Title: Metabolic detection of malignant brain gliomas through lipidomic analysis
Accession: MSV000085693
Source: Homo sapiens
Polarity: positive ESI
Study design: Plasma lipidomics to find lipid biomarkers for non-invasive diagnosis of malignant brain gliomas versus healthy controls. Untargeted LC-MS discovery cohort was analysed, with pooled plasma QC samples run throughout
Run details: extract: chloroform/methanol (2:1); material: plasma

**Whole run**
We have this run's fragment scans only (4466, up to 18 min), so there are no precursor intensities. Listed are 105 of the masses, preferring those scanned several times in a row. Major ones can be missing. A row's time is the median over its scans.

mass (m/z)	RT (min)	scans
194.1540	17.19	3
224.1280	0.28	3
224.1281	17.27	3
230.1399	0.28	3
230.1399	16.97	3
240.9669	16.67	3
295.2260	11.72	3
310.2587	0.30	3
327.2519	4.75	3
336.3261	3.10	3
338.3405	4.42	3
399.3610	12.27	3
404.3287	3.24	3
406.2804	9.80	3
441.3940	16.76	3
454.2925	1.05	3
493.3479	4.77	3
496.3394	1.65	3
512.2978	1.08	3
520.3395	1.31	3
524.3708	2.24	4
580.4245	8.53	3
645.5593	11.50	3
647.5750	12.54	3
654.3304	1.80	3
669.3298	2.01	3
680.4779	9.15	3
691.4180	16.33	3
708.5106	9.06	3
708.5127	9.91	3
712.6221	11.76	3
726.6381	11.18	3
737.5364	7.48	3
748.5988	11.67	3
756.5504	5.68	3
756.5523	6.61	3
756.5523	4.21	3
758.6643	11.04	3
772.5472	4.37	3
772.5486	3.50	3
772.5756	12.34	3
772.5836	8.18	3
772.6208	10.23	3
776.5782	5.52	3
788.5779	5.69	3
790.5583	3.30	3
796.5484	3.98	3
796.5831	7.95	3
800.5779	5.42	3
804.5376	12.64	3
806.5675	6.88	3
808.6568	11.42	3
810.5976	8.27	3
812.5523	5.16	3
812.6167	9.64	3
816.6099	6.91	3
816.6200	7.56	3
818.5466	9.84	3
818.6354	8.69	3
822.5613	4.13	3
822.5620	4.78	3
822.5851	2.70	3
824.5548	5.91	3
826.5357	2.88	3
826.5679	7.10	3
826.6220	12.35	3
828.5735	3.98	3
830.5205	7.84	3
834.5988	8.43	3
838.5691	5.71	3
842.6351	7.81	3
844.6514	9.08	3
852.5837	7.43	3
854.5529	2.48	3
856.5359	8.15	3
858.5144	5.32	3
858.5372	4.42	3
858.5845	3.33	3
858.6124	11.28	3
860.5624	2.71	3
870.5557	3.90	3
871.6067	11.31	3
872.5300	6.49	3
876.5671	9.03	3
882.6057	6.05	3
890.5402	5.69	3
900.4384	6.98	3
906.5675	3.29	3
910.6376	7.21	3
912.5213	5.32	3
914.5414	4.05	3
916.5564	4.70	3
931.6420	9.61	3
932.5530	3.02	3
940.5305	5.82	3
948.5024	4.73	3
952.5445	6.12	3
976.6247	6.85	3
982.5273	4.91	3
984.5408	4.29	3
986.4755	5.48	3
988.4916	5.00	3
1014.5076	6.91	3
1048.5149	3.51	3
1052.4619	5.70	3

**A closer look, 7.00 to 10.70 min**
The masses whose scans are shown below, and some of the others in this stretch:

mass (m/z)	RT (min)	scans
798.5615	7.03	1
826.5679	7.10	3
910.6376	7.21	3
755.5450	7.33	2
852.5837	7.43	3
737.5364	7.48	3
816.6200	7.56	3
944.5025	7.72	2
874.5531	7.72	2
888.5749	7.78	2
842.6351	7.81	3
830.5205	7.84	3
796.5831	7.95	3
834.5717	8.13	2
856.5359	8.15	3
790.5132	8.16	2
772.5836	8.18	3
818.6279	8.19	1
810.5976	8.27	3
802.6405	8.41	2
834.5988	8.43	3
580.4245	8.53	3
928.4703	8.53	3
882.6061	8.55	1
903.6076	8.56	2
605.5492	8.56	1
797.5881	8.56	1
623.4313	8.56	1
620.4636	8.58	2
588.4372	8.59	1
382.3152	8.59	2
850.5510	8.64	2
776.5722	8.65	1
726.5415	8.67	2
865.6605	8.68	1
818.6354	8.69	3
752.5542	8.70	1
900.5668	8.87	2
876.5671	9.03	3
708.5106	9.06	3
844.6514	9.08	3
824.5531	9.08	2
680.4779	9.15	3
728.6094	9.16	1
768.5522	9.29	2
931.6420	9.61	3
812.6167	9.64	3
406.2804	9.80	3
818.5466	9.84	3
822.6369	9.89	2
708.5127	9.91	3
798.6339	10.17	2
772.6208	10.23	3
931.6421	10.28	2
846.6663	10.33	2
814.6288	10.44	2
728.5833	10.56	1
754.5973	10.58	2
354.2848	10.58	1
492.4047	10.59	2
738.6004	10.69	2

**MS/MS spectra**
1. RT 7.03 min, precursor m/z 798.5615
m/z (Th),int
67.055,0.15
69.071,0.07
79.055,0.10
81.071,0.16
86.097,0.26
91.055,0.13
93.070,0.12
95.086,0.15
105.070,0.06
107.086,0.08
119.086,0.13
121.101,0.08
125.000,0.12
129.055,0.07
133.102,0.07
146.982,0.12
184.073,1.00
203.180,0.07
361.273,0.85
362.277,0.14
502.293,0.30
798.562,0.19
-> Ion formula C42H82NNaO9P+; adduct and structure open. Estimated probability 0.93. Class: Glycerophospholipids. Another ion of the same compound would help confirm this.
Assigned peaks:
67.055: C5H7+
69.071: C5H9+
79.055: C6H7+
81.071: C6H9+
86.097: C5H12N+
91.055: C7H7+
93.070: C7H9+
95.086: C7H11+
105.070: C8H9+
107.086: C8H11+
119.086: C9H11+
121.101: C9H13+
129.055: C6H9O3+
133.102: C10H13+
146.982: C2H5NaO4P+
203.180: C15H23+
798.562: C42H82NNaO9P+ (precursor)

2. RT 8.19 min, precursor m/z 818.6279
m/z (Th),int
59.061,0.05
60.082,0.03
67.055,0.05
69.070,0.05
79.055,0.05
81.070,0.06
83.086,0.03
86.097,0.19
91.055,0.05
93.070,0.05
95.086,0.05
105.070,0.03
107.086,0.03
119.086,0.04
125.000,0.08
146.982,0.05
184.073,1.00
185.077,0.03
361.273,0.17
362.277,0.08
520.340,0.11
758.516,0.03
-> Ion formula probably C45H89NO9P+. Another ion of the same compound would help confirm this. Estimated probability 0.64.
Assigned peaks:
67.055: C5H7+
69.070: C5H9+
79.055: C6H7+
81.070: C6H9+
86.097: C5H12N+
91.055: C7H7+
93.070: C7H9+
95.086: C7H11+
125.000: C2H6O4P+
361.273: C23H37O3+
520.340: C26H51NO7P+

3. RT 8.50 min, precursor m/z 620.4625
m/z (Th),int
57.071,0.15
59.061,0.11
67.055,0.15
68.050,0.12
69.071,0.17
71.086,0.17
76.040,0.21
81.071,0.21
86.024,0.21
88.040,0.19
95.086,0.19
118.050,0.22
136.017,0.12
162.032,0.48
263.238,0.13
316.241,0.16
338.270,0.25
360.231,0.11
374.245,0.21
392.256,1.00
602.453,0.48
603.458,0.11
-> Neutral losses: H2O to 602.453. Low-mass fragments fit 118.050 C4H8NO3+, 95.086 C7H11+, 88.040 C3H6NO2+, 86.024 C3H4NO2+, 81.071 C6H9+, 76.040 C2H6NO2+, 71.086 C5H11+, 69.071 C5H9+, 68.050 C4H6N+, 67.055 C5H7+, 59.061 C2H7N2+, 57.071 C4H9+.

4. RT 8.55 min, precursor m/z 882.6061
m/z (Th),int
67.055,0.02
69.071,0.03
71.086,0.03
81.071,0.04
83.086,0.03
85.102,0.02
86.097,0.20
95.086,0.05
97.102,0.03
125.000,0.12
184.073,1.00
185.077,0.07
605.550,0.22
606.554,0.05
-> Ion formula probably C45H89NO13P+. Another ion of the same compound would help confirm this. Estimated probability 0.77.
Assigned peaks:
81.071: C6H9+
95.086: C7H11+
125.000: C2H6O4P+
605.550: C39H73O4+

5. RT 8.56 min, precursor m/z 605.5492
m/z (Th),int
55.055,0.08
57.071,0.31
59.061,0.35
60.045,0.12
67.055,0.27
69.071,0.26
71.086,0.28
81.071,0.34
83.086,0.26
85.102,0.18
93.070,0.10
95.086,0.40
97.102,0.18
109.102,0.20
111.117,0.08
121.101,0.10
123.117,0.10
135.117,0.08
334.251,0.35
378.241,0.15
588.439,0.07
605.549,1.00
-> Ion C39H73O4+, likely [M+H-H2O]+ of C39H74O5; structure open. Estimated probability 0.89. Class: Glycerolipids. A better scan would help confirm this.
Assigned peaks:
55.055: C4H7+
57.071: C4H9+
67.055: C5H7+
69.071: C5H9+
71.086: C5H11+
81.071: C6H9+
83.086: C6H11+
85.102: C6H13+
93.070: C7H9+
95.086: C7H11+
97.102: C7H13+
109.102: C8H13+
111.117: C8H15+
121.101: C9H13+
123.117: C9H15+
135.117: C10H15+
334.251: C21H34O3+•
605.549: C39H73O4+ (precursor)

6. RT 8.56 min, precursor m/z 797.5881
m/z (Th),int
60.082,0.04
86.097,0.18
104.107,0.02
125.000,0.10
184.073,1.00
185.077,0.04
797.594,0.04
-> Ion formula probably C45H83NO8P+.

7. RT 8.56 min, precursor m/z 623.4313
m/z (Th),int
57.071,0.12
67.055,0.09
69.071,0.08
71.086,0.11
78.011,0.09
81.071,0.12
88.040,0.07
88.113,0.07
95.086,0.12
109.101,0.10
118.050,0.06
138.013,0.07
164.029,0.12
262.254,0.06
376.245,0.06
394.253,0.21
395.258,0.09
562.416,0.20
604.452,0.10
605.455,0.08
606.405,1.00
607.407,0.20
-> Neutral losses: NH3 to 606.405. Low-mass fragments fit 118.050 C4H8NO3+, 109.101 C8H13+, 95.086 C7H11+, 88.113 C5H14N+, 88.040 C3H6NO2+, 81.071 C6H9+, 71.086 C5H11+, 69.071 C5H9+, 67.055 C5H7+, 57.071 C4H9+.

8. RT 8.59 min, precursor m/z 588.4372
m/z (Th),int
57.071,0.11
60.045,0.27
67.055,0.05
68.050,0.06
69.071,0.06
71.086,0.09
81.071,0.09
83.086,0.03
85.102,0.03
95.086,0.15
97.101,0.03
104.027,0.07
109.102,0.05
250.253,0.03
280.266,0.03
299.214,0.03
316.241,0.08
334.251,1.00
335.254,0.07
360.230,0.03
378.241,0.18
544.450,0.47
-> Ranked ion formulas (unconfirmed): C34H58N3O5+, score 0.10. Neutral losses: CO2 to 544.450. Low-mass fragments fit 109.102 C8H13+, 95.086 C7H11+, 81.071 C6H9+, 71.086 C5H11+, 69.071 C5H9+, 68.050 C4H6N+, 67.055 C5H7+, 60.045 C2H6NO+, 57.071 C4H9+.

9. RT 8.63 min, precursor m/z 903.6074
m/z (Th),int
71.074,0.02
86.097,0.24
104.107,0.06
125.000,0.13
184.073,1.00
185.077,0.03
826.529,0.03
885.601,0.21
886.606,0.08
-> Neutral losses: H2O to 885.601. Low-mass fragments fit 104.107 C5H14NO+, 86.097 C5H12N+.

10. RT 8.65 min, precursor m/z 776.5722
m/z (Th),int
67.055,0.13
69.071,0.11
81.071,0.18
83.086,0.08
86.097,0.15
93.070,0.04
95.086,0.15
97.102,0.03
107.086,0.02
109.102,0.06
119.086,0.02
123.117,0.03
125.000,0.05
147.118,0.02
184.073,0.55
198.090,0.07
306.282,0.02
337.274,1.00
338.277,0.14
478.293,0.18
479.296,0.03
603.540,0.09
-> Low-mass fragments fit 109.102 C8H13+, 95.086 C7H11+, 86.097 C5H12N+, 83.086 C6H11+, 81.071 C6H9+, 69.071 C5H9+, 67.055 C5H7+.

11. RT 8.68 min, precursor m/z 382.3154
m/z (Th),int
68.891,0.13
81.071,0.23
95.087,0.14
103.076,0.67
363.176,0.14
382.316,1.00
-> Low-mass fragments fit 103.076 C5H11O2+, 95.087 C7H11+, 81.071 C6H9+.

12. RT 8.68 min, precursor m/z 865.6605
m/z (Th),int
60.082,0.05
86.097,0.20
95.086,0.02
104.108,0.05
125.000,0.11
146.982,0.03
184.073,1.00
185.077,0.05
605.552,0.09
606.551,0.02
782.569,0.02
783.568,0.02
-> Low-mass fragments fit 104.108 C5H14NO+, 86.097 C5H12N+.

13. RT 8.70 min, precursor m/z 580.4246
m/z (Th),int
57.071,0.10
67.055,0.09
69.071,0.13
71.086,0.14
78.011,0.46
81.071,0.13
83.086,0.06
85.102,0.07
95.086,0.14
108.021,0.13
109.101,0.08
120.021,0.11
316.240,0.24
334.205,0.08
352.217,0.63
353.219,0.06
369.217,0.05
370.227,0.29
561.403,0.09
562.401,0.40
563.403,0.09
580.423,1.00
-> Low-mass fragments fit 109.101 C8H13+, 95.086 C7H11+, 85.102 C6H13+, 83.086 C6H11+, 81.071 C6H9+, 71.086 C5H11+, 69.071 C5H9+, 67.055 C5H7+, 57.071 C4H9+.

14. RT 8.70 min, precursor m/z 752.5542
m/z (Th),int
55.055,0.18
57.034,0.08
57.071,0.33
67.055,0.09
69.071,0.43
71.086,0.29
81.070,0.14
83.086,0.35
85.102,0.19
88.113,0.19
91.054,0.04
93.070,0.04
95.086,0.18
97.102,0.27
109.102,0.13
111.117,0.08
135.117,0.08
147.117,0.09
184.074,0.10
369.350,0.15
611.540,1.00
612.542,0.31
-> Ion formula probably C43H79NO7P+. Estimated probability 0.77. Class: Glycerophospholipids.
Assigned peaks:
55.055: C4H7+
57.034: C3H5O+
57.071: C4H9+
67.055: C5H7+
69.071: C5H9+
71.086: C5H11+
81.070: C6H9+
83.086: C6H11+
85.102: C6H13+
88.113: C5H14N+
91.054: C7H7+
93.070: C7H9+
95.086: C7H11+
97.102: C7H13+
109.102: C8H13+
111.117: C8H15+
135.117: C10H15+
147.117: C11H15+
369.350: C27H45+
611.540: C41H71O3+

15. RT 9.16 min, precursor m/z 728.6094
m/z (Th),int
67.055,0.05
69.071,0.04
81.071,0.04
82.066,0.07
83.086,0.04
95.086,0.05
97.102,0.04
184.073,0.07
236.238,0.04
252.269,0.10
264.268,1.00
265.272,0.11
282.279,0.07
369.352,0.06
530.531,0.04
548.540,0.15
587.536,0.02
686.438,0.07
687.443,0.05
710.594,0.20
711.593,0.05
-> A weak lead: HexCer 36:1;O2, C42H81NO8, [M+H]+. Estimated probability 0.59.
Assigned peaks:
67.055: C5H7+
81.071: C6H9+
82.066: C5H8N+
95.086: C7H11+
236.238: C16H30N+
252.269: C17H34N+
264.268: C18H34N+
282.279: C18H36NO+
369.352: C27H45+
530.531: C36H68NO+
548.540: C36H70NO2+
710.594: C42H80NO7+ (H2O lost)

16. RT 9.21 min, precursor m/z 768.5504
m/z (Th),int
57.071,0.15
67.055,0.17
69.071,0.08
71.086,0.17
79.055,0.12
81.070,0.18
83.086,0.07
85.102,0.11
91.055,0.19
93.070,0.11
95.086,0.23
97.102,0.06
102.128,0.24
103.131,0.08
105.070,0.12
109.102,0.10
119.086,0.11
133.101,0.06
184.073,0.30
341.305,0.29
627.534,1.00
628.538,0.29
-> Ion formula C43H79NO8P+; adduct and structure open. Estimated probability 0.99. Class: Glycerophospholipids.
Assigned peaks:
57.071: C4H9+
67.055: C5H7+
69.071: C5H9+
71.086: C5H11+
79.055: C6H7+
81.070: C6H9+
83.086: C6H11+
85.102: C6H13+
91.055: C7H7+
93.070: C7H9+
95.086: C7H11+
97.102: C7H13+
102.128: C6H16N+
105.070: C8H9+
109.102: C8H13+
119.086: C9H11+
133.101: C10H13+
341.305: C21H41O3+
627.534: C41H71O4+

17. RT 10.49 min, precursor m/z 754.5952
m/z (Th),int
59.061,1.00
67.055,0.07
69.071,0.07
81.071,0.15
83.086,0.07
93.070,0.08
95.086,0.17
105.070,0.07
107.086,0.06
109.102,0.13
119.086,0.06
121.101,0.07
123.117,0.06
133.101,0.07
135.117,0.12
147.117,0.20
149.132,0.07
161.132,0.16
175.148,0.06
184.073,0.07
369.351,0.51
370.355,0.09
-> Low-mass fragments fit 149.132 C11H17+, 147.117 C11H15+, 135.117 C10H15+, 133.101 C10H13+, 123.117 C9H15+, 121.101 C9H13+, 119.086 C9H11+, 109.102 C8H13+, 107.086 C8H11+, 105.070 C8H9+, 95.086 C7H11+, 93.070 C7H9+, 83.086 C6H11+, 81.071 C6H9+, 69.071 C5H9+, 67.055 C5H7+, 59.061 C2H7N2+.

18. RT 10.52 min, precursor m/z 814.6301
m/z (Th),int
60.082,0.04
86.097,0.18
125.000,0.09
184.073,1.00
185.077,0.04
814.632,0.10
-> Level 3: PC 38:2 | C46H88NO8P | [M+H]+.
Assigned peaks:
86.097: C5H12N+
125.000: C2H6O4P+
814.632: C46H89NO8P+ (precursor)

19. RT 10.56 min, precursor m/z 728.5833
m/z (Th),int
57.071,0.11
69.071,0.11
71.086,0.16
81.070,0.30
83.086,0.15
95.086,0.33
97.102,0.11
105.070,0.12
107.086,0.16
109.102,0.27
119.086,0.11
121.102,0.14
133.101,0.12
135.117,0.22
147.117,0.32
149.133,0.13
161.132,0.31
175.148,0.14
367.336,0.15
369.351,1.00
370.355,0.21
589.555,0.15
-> Ranked ion formulas (unconfirmed): C45H78NO6+, score 0.49. Low-mass fragments fit 149.133 C11H17+, 147.117 C11H15+, 135.117 C10H15+, 133.101 C10H13+, 121.102 C9H13+, 119.086 C9H11+, 109.102 C8H13+, 107.086 C8H11+, 105.070 C8H9+, 97.102 C7H13+, 95.086 C7H11+, 83.086 C6H11+, 81.070 C6H9+, 71.086 C5H11+, 69.071 C5H9+, 57.071 C4H9+.

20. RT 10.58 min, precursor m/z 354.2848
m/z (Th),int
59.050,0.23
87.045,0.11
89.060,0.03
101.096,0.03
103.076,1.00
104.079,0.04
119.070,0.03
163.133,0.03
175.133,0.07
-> Ion C17H40NO6+, likely [M+NH4]+ of C17H36O6; structure open. Estimated probability 0.95. Class: Organooxygen compounds.
Assigned peaks:
59.050: C3H7O+
87.045: C4H7O2+
103.076: C5H11O2+
175.133: C9H19O3+
Possible structures for C17H36O6 [M+NH4]+ (probability):
CCCCOCCOCCOCOCCOCCOCCCC (42%)
other (58%)

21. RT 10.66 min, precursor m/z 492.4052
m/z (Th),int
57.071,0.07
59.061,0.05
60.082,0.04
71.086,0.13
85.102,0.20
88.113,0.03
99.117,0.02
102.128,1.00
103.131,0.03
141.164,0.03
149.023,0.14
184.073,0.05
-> Ion formula C30H54NO4+; adduct and structure open. Estimated probability 0.97. Class: Benzene and substituted derivatives.
Assigned peaks:
57.071: C4H9+
71.086: C5H11+
85.102: C6H13+
149.023: C8H5O3+

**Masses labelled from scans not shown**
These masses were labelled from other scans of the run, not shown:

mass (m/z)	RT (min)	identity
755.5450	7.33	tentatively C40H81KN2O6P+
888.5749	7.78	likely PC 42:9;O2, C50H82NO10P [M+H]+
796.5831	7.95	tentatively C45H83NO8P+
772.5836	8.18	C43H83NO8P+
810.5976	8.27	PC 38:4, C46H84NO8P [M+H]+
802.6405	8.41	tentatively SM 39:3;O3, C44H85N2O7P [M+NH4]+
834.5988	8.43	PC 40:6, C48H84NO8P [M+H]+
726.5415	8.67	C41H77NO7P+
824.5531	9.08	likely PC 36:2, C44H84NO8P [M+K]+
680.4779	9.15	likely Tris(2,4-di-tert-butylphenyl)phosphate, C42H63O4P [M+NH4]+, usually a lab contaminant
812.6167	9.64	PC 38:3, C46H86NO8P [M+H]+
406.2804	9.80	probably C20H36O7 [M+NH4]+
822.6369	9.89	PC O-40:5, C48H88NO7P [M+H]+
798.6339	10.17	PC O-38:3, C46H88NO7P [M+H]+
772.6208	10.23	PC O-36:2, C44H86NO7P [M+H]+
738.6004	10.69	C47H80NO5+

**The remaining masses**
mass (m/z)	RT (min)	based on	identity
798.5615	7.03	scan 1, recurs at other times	probably C42H82NNaO9P+ (perhaps background, or a peak's tail)
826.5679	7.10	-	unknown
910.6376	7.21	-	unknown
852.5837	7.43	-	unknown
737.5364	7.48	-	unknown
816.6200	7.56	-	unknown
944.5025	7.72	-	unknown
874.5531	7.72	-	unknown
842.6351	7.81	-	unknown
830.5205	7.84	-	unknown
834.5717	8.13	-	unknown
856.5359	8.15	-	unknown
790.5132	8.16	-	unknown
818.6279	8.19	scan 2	tentatively C45H89NO9P+
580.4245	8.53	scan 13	unknown
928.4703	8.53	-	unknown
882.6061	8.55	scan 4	tentatively C45H89NO13P+
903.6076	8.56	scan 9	unknown
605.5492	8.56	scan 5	probably C39H74O5 [M+H-H2O]+
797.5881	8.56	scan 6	perhaps an isotope peak of C45H83NO8P+
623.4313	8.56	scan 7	unknown
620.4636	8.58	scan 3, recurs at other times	unknown (perhaps background, or a peak's tail)
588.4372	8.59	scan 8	unknown
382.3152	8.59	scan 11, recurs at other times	unknown (perhaps background, or a peak's tail)
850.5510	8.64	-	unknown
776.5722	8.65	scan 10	unknown
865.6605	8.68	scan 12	unknown
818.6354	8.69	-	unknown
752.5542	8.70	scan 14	tentatively C43H79NO7P+
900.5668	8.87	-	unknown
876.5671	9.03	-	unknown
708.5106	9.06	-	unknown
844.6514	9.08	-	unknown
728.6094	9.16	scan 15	tentatively HexCer 36:1;O2, C42H81NO8 [M+H]+
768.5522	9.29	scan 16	C43H79NO8P+
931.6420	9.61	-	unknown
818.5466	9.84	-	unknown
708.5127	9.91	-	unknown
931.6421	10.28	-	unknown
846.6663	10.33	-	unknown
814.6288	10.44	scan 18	PC 38:2, C46H88NO8P [M+H]+
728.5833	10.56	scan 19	unknown
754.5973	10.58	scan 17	unknown
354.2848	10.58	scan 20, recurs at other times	probably C17H36O6 [M+NH4]+ (perhaps background, or a peak's tail)
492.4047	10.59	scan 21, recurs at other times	C30H54NO4+ (perhaps background, or a peak's tail)